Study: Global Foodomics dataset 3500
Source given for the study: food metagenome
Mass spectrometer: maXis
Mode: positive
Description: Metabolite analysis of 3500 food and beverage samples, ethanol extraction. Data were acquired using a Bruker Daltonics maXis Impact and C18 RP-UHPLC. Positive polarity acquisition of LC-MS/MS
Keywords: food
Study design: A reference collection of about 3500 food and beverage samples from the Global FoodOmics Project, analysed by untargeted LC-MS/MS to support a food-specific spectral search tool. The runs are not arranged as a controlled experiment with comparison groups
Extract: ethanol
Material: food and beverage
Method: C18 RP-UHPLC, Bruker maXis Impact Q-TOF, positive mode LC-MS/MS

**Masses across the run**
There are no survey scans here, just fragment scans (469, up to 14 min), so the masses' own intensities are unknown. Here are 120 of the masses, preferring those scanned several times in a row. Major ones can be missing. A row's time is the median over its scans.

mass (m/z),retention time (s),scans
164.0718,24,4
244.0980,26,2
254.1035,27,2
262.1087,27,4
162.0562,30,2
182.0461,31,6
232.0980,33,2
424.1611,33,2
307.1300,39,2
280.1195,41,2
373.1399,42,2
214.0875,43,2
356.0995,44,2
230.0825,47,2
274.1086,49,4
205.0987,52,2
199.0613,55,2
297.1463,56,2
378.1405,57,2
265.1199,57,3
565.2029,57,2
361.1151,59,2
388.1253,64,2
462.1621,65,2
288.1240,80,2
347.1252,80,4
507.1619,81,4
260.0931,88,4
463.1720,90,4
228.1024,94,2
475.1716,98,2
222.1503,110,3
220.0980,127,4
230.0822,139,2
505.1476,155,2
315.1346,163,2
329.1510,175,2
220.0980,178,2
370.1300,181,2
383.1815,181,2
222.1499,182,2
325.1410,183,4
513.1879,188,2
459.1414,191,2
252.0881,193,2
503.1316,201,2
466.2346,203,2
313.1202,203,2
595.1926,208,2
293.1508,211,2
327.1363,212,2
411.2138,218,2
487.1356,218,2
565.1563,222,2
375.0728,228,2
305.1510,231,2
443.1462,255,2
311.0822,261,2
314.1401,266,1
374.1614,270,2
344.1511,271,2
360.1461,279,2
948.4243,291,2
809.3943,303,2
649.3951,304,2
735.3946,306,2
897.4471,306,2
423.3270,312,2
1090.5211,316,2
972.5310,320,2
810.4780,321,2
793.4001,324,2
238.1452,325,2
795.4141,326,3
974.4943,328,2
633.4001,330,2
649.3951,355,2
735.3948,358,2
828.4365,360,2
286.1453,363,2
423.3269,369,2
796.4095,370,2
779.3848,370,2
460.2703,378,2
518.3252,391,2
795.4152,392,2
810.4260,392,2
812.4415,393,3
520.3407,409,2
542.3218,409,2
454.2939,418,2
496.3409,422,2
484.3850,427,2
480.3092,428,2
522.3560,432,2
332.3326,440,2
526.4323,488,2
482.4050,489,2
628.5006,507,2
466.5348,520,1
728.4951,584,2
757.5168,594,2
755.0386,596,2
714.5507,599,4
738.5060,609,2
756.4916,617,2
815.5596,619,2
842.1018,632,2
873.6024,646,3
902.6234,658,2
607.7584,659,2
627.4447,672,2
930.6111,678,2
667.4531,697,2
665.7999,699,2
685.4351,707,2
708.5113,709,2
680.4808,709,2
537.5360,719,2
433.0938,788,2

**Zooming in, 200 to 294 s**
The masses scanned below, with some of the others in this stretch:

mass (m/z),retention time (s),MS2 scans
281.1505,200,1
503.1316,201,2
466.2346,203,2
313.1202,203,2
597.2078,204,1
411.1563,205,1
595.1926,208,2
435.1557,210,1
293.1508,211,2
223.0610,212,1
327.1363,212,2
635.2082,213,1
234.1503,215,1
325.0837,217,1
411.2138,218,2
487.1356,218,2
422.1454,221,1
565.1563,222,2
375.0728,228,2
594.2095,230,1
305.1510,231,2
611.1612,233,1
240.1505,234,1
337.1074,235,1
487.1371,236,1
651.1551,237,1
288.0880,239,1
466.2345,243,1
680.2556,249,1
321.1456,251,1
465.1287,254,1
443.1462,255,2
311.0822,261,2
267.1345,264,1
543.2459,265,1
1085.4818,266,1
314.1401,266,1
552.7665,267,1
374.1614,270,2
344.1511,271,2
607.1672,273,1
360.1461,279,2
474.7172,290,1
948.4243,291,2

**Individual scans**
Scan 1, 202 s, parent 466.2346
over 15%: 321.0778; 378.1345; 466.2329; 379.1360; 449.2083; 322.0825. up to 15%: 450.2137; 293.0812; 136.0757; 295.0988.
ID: Ion C26H32N3O5+, likely [M+H]+ of C26H31N3O5; structure open. Estimated probability 0.94.
Chance of each structure for C26H31N3O5 [M+H]+: COc1cc2ccc1Oc1cc(ccc1O)C=CC(=O)NCCCCNCCCNC(=O)C=C2 0.18; COc1cc2ccc1C=CC(=O)NCCCCNCCCNC(=O)C=Cc1ccc(O)c(c1)O2 0.16; not listed 0.66
Peak assignments: 466.2329: precursor; 449.2083: C26H29N2O5+ (NH3 lost); 378.1345: C22H20NO5+ (C4H12N2 lost); 321.0778: C19H13O5+; 295.0988: C18H15O4+; 293.0812: C18H13O4+; 136.0757: C8H10NO+

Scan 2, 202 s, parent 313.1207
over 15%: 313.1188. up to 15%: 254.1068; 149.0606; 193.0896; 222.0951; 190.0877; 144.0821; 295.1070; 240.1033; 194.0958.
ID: Tentative composition C17H17N2O4+. Estimated probability 0.50.
Peak assignments: 313.1188: precursor; 295.1070: C17H15N2O3+ (H2O lost); 240.1033: C15H14NO2+ (C2H3NO2 lost); 222.0951: C15H12NO+ (C2H5NO3 lost); 190.0877: C11H12NO2+; 149.0606: C9H9O2+; 144.0821: C10H10N+

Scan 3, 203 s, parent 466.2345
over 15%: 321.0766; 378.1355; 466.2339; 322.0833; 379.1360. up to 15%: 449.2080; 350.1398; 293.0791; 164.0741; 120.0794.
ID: Ion C26H32N3O5+, likely [M+H]+ of C26H31N3O5; structure open. Estimated probability 0.92.
Chance of each structure for C26H31N3O5 [M+H]+: COc1cc2ccc1Oc1cc(ccc1O)C=CC(=O)NCCCCNCCCNC(=O)C=C2 0.18; COc1cc2ccc1C=CC(=O)NCCCCNCCCNC(=O)C=Cc1ccc(O)c(c1)O2 0.16; not listed 0.66
Peak assignments: 466.2339: precursor; 449.2080: C26H29N2O5+ (NH3 lost); 378.1355: C22H20NO5+ (C4H12N2 lost); 350.1398: C21H20NO4+; 322.0833: C17H12N3O4+; 321.0766: C19H13O5+

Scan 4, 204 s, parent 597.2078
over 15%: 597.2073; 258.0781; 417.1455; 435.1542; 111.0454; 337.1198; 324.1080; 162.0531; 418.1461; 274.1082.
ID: Mass differences fit C6H10O5 to 435.1542, C6H12O6 to 417.1455. No confident formula. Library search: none.

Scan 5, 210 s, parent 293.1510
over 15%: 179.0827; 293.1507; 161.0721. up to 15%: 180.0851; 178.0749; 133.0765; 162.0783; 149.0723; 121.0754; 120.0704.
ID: Tentative composition C15H21N2O4+. Estimated probability 0.70.
Peak assignments: 293.1507: precursor; 179.0827: C9H11N2O2+; 161.0721: C9H9N2O+; 133.0765: C8H9N2+

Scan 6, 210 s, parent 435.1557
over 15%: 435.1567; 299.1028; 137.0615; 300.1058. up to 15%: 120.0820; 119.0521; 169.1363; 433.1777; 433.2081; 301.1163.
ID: Tentative composition C22H24N2NaO6+. This ion alone may not settle the call. Estimated probability 0.80.
Peak assignments: 435.1567: precursor; 137.0615: C8H9O2+; 120.0820: C8H10N+

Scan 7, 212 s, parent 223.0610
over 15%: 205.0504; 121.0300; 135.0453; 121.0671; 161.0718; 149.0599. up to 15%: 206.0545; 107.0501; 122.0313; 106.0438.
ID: Ion C11H11O5+, likely [M+H]+ of C11H10O5; structure open. Estimated probability 0.97.
Peak assignments: 205.0504: C11H9O4+ (H2O lost); 149.0599: C9H9O2+ (C2H2O3 lost); 135.0453: C8H7O2+ (C3H4O3 lost); 121.0671: C8H9O+; 121.0300: C7H5O2+; 107.0501: C7H7O+

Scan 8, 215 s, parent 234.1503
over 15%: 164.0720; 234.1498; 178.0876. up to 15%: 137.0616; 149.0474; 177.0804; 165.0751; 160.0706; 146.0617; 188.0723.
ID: The ion is C14H20NO2+. Estimated probability 0.95.
Peak assignments: 234.1498: precursor; 178.0876: C10H12NO2+ (C4H8 lost); 164.0720: C9H10NO2+ (C5H10 lost); 137.0616: C8H9O2+ (C6H11N lost)

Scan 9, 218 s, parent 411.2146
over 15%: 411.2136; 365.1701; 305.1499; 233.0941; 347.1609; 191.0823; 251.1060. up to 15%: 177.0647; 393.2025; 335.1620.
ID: Mass differences fit H2O to 393.2025. Tentative formulas, best first: C20H31N2O7+, score 0.62. The first would be C20H30N2O7 as [M+H]+. Under C20H31N2O7+: assigned ions: 393.2025 C20H29N2O6+, 365.1701 C18H25N2O6+, 347.1609 C18H23N2O5+, 335.1620 C17H23N2O5+, 305.1499 C16H21N2O4+, 233.0941 C12H13N2O3+, 191.0823 C10H11N2O2+. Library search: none.

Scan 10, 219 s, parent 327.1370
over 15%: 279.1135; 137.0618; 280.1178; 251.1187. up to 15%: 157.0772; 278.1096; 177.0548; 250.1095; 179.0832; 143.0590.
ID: Tentative composition C18H19N2O4+. A better scan would help confirm this. Estimated probability 0.55.
Peak assignments: 279.1135: C17H15N2O2+ (CH4O2 lost); 251.1187: C16H15N2O+ (C2H4O3 lost); 250.1095: C13H16NO4+ (C5H3N lost); 179.0832: C9H11N2O2+; 177.0548: C10H9O3+; 157.0772: C10H9N2+; 137.0618: C8H9O2+

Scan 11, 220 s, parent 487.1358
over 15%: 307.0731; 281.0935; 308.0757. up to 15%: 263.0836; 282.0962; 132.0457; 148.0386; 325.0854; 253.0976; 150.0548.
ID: Mass differences fit C6H12O6 to 307.0731. Tentative formulas, best first: C23H23N2O10+, score 0.40. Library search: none.

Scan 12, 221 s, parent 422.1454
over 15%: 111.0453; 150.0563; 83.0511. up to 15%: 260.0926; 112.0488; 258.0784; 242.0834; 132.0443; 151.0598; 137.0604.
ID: Tentative formulas, best first: C20H24NO9+, score 0.50. The first would be C20H20O9 as [M+NH4]+. Under C20H24NO9+: assigned ions: 260.0926 C14H14NO4+, 258.0784 C14H12NO4+, 150.0563 C8H8NO2+, 111.0453 C6H7O2+, 83.0511 C5H7O+. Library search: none.

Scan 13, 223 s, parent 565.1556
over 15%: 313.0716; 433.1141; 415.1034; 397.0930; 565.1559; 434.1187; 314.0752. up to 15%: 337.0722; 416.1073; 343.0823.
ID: Ion C26H29O14+, likely [M+H]+ of C26H28O14; structure open. Estimated probability 0.99. Likely class: Flavonoids.
Chance of each structure for C26H28O14 [M+H]+: Isovitexin 2''-O-arabinoside, O=c1cc(-c2ccc(O)cc2)oc2cc(O)c(C3OC(CO)C(O)C(O)C3OC3OCC(O)C(O)C3O)c(O)c12 0.10; O=c1cc(-c2ccc(O)cc2)oc2c(C3OC(CO)C(O)C(O)C3OC3OCC(O)C(O)C3O)c(O)cc(O)c12 0.06; O=c1cc(-c2ccc(O)cc2)oc2c(C3OC(CO)C(O)C(O)C3OC3OC(CO)C(O)C3O)c(O)cc(O)c12 0.04; not listed 0.80
Peak assignments: 565.1559: precursor; 433.1141: C21H21O10+; 415.1034: C21H19O9+; 397.0930: C21H17O8+; 343.0823: C18H15O7+; 337.0722: C19H13O6+; 313.0716: C17H13O6+

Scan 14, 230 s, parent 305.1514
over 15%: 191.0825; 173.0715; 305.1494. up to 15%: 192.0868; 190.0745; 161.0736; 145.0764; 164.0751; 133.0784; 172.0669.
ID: Tentative composition C16H21N2O4+. A better scan would help confirm this. Estimated probability 0.70.
Peak assignments: 305.1494: precursor; 191.0825: C10H11N2O2+; 173.0715: C10H9N2O+; 161.0736: C9H9N2O+; 145.0764: C9H9N2+; 133.0784: C8H9N2+

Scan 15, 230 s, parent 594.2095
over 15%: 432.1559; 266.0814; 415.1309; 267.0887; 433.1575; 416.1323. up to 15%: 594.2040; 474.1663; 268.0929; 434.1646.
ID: Mass differences fit C6H10O5 to 432.1559. Tentative formulas, best first: C24H36NO16+, score 0.48; C30H32N3O10+, score 0.21. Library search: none.

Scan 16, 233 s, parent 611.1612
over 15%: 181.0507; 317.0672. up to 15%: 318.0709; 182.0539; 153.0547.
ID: The ion is C27H31O16+. Estimated probability 0.97.
Peak assignments: 317.0672: C16H13O7+; 181.0507: C9H9O4+

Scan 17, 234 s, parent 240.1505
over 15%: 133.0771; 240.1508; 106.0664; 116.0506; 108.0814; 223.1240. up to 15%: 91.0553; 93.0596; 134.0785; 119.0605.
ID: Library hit: Ditolylguanidine; C15H17N3; [M+H]+; Cc1ccccc1NC(=N)Nc1ccccc1C. Belongs to Benzenoids / Benzene and substituted derivatives.
Peak assignments: 240.1508: precursor; 223.1240: C15H15N2+ (NH3 lost); 133.0771: C8H9N2+; 116.0506: C8H6N+; 108.0814: C7H10N+; 106.0664: C7H8N+; 91.0553: C7H7+

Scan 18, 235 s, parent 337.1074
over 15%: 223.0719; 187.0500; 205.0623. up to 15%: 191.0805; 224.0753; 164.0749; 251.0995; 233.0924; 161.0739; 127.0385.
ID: Tentative composition C18H18NaO5+. A better scan would help confirm this.

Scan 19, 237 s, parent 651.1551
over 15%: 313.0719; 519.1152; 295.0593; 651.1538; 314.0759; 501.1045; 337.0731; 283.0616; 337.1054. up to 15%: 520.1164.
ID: Likely Vitexin 6''-O-malonyl 2''-O-xyloside, O=C(O)CC(=O)OCC1OC(c2c(O)cc(O)c3c(=O)cc(-c4ccc(O)cc4)oc23)C(OC2OCC(O)C(O)C2O)C(O)C1O or a close isomer (C29H30O17, [M+H]+). Estimated probability 0.77.
Peak assignments: 651.1538: precursor; 519.1152: C24H23O13+; 501.1045: C24H21O12+; 337.0731: C19H13O6+; 313.0719: C17H13O6+; 283.0616: C16H11O5+

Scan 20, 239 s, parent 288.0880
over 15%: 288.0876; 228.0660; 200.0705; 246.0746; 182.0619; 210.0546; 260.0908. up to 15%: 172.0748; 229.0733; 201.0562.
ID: Ion C15H14NO5+, likely [M+H]+ of C15H13NO5; structure open. Estimated probability 0.80.
Chance of each structure for C15H13NO5 [M+H]+: 2-[4-[(6-methoxycarbonyl-2-pyridinyl)oxy]phenyl]acetic acid, COC(=O)c1cccc(Oc2ccc(CC(=O)O)cc2)n1 0.14; not listed 0.86
Peak assignments: 288.0876: precursor; 260.0908: C14H14NO4+ (CO lost); 228.0660: C13H10NO3+ (C2H4O2 lost); 201.0562: C12H9O3+ (C3H5NO2 lost); 200.0705: C12H10NO2+ (C3H4O3 lost); 182.0619: C12H8NO+

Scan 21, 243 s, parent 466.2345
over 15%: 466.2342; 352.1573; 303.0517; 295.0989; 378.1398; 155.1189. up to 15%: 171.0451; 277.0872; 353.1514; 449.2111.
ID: Tentative composition C20H36NO11+. This ion alone may not settle the call.

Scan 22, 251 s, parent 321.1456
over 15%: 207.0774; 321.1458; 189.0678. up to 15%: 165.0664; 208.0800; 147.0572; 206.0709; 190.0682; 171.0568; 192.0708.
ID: Best formula C16H20N2O5 as [M+H]+; not identified further.
Peak assignments: 321.1458: precursor; 207.0774: C10H11N2O3+; 189.0678: C10H9N2O2+; 171.0568: C10H7N2O+; 165.0664: C8H9N2O2+; 147.0572: C8H7N2O+

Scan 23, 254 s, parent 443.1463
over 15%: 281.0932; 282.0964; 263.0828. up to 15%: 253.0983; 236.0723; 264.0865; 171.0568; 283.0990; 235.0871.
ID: Ion C22H23N2O8+, likely [M+H]+ of C22H22N2O8; structure open. Estimated probability 0.82.
Peak assignments: 281.0932: C16H13N2O3+; 263.0828: C16H11N2O2+; 253.0983: C15H13N2O2+; 236.0723: C15H10NO2+

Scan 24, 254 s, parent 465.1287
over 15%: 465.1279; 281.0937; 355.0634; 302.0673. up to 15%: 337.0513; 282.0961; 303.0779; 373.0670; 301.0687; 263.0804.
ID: Appears at about the same time as scan 23, and the two masses fit one molecule, C22H22N2O8, as [M+H]+ there and [M+Na]+ here. That would make the ion C22H22N2NaO8+.

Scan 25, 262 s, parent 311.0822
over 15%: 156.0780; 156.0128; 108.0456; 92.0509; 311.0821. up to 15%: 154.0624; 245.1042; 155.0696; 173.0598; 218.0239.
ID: [M+H]+ of C12H14N4O4S, probably Sulfadimethoxine, COc1cc(NS(=O)(=O)c2ccc(N)cc2)nc(OC)n1. Estimated probability 0.79. Likely class: Benzene and substituted derivatives.
Chance of each structure for C12H14N4O4S [M+H]+: Sulfadimethoxine, COc1cc(NS(=O)(=O)c2ccc(N)cc2)nc(OC)n1 0.79; sulphamoprine, COc1cc(OC)nc(NS(=O)(=O)c2ccc(N)cc2)n1 0.09; Sulfadoxine, COc1ncnc(NS(=O)(=O)c2ccc(N)cc2)c1OC 0.05; not listed 0.07
Peak assignments: 311.0821: precursor; 245.1042: C12H13N4O2+ (H2O2S lost); 156.0780: C6H10N3O2+; 156.0128: C6H6NO2S+; 154.0624: C6H8N3O2+; 108.0456: C6H6NO+; 92.0509: C6H6N+

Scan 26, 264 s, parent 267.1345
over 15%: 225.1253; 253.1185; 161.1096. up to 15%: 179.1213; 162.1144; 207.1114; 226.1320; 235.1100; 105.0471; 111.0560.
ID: Ion C13H19N2O4+, likely [M+H]+ of C13H18N2O4; structure open. Estimated probability 0.97. Likely class: Carboxylic acids and derivatives.
Chance of each structure for C13H18N2O4 [M+H]+: COC(=O)c1cc(NC(CC(C)C)C(=O)O)ccn1 0.20; COC(=O)c1ccc(NC(CC(C)C)C(=O)O)cn1 (in silico) 0.17; not listed 0.63
Peak assignments: 253.1185: C12H17N2O4+ (CH2 lost); 235.1100: C12H15N2O3+ (CH4O lost); 225.1253: C11H17N2O3+ (C2H2O lost); 179.1213: C10H15N2O+ (C3H4O3 lost); 161.1096: C10H13N2+; 111.0560: C5H7N2O+; 105.0471: C6H5N2+

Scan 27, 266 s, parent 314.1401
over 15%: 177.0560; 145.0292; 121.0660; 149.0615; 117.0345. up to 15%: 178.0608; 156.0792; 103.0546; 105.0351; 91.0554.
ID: Putatively feruloyltyramine (C18H19NO4, [M+H]+): c1(O)ccc(CCNC(=O)C=Cc2ccc(O)c(OC)c2)cc1.
Peak assignments: 177.0560: C10H9O3+ feruloyl acylium; 149.0615: C9H9O2+; 145.0292: C9H5O2+; 121.0660: C8H9O+; 117.0345: C8H5O+; 103.0546: C8H7+; 91.0554: C7H7+ benzyl/tropylium

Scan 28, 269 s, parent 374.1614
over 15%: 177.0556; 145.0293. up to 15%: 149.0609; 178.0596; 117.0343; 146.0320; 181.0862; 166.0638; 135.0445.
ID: The ion is C20H24NO6+. Estimated probability 0.99. Likely class: Cinnamic acids and derivatives.
Peak assignments: 181.0862: C10H13O3+; 177.0556: C10H9O3+; 149.0609: C9H9O2+; 145.0293: C9H5O2+; 117.0343: C8H5O+

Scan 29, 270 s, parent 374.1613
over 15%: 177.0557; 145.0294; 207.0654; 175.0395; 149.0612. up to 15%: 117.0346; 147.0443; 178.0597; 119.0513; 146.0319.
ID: The ion is C20H24NO6+. Estimated probability 0.99. Likely class: Cinnamic acids and derivatives.
Peak assignments: 207.0654: C11H11O4+; 177.0557: C10H9O3+; 175.0395: C10H7O3+; 149.0612: C9H9O2+; 147.0443: C9H7O2+; 145.0294: C9H5O2+; 119.0513: C8H7O+; 117.0346: C8H5O+

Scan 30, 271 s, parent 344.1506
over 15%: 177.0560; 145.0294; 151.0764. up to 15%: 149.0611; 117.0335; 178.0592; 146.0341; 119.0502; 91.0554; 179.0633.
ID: Neutral formula C19H21NO5 ([M+H]+); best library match n-feruloyl-3-methoxytyramine, SMILES COc1cc(C=CC(O)=NCCc2ccc(O)c(OC)c2)ccc1O.
Peak assignments: 177.0560: C10H9O3+; 151.0764: C9H11O2+; 149.0611: C9H9O2+; 145.0294: C9H5O2+; 119.0502: C8H7O+; 117.0335: C8H5O+

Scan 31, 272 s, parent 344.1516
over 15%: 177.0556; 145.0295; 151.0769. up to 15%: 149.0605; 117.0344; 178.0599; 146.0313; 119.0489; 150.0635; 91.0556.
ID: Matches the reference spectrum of n-feruloyl-3-methoxytyramine. Formula C19H21NO5, ion [M+H]+, structure COc1cc(C=CC(O)=NCCc2ccc(O)c(OC)c2)ccc1O.
Peak assignments: 177.0556: C10H9O3+; 151.0769: C9H11O2+; 149.0605: C9H9O2+; 145.0295: C9H5O2+; 119.0489: C8H7O+; 117.0344: C8H5O+

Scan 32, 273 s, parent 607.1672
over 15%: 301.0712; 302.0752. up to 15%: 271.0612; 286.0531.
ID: Tentative composition C28H31O15+. Estimated probability 0.78. Likely class: Flavonoids.
Peak assignments: 301.0712: C16H13O6+; 271.0612: C15H11O5+

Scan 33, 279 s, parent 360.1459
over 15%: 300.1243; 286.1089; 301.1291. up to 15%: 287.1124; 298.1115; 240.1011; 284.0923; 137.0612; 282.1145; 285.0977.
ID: Tentative composition C19H22NO6+. Estimated probability 0.81.
Peak assignments: 300.1243: C17H18NO4+ (C2H4O2 lost); 298.1115: C17H16NO4+ (C2H6O2 lost); 286.1089: C16H16NO4+ (C3H6O2 lost)

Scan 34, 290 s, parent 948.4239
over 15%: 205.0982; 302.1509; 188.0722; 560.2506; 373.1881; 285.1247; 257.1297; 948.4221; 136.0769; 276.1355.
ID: Tentative composition C49H58N9O11+. Estimated probability 0.72.
Peak assignments: 948.4221: precursor; 188.0722: C11H10NO2+; 136.0769: C8H10NO+

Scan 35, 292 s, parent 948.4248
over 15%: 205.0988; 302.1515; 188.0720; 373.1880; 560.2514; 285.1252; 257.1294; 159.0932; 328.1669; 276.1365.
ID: Tentative composition C49H58N9O11+. Estimated probability 0.72.
Peak assignments: 205.0988: C11H13N2O2+; 188.0720: C11H10NO2+; 159.0932: C10H11N2+

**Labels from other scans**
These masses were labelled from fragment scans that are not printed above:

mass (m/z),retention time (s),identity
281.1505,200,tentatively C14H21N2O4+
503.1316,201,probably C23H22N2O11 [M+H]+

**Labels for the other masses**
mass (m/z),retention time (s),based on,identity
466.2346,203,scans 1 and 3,probably C26H31N3O5 [M+H]+
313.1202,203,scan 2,tentatively C17H17N2O4+
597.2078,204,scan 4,unassigned
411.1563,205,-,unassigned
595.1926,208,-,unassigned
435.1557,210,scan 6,tentatively C22H24N2NaO6+
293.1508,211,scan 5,tentatively C15H21N2O4+
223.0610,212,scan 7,probably C11H10O5 [M+H]+
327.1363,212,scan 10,tentatively C18H19N2O4+
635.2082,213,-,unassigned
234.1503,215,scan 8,C14H20NO2+
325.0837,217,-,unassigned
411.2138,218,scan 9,unassigned
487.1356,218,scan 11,unassigned
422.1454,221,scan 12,unassigned
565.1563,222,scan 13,probably C26H28O14 [M+H]+
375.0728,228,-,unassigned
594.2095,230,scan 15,unassigned
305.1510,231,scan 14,tentatively C16H21N2O4+
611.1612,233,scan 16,C27H31O16+
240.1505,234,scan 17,"putatively Ditolylguanidine, C15H17N3 [M+H]+, usually a lab contaminant"
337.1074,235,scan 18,tentatively C18H18NaO5+
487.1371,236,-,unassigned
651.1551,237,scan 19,"likely Vitexin 6''-O-malonyl 2''-O-xyloside or an isomer, C29H30O17 [M+H]+"
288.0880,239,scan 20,probably C15H13NO5 [M+H]+
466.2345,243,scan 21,tentatively C20H36NO11+
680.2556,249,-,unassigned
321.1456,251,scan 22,probably C16H20N2O5 [M+H]+
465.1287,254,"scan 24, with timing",probably [M+Na]+ of the molecule that gives 443.1462 (C22H22N2O8)
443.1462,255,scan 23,probably C22H22N2O8 [M+H]+
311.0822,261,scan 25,"likely Sulfadimethoxine, C12H14N4O4S [M+H]+, often an added standard"
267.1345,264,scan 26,probably C13H18N2O4 [M+H]+
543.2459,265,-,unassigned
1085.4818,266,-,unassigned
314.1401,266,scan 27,"putatively feruloyltyramine, C18H19NO4 [M+H]+"
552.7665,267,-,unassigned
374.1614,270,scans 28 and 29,C20H24NO6+
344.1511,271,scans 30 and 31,"putatively n-feruloyl-3-methoxytyramine, C19H21NO5 [M+H]+"
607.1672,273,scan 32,tentatively C28H31O15+
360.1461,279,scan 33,tentatively C19H22NO6+
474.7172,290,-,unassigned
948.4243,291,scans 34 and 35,tentatively C49H58N9O11+

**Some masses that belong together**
- At 255 s, 2 masses probably come from one molecule, C22H22N2O8: 443.1462 [M+H]+ and 465.1287 [M+Na]+.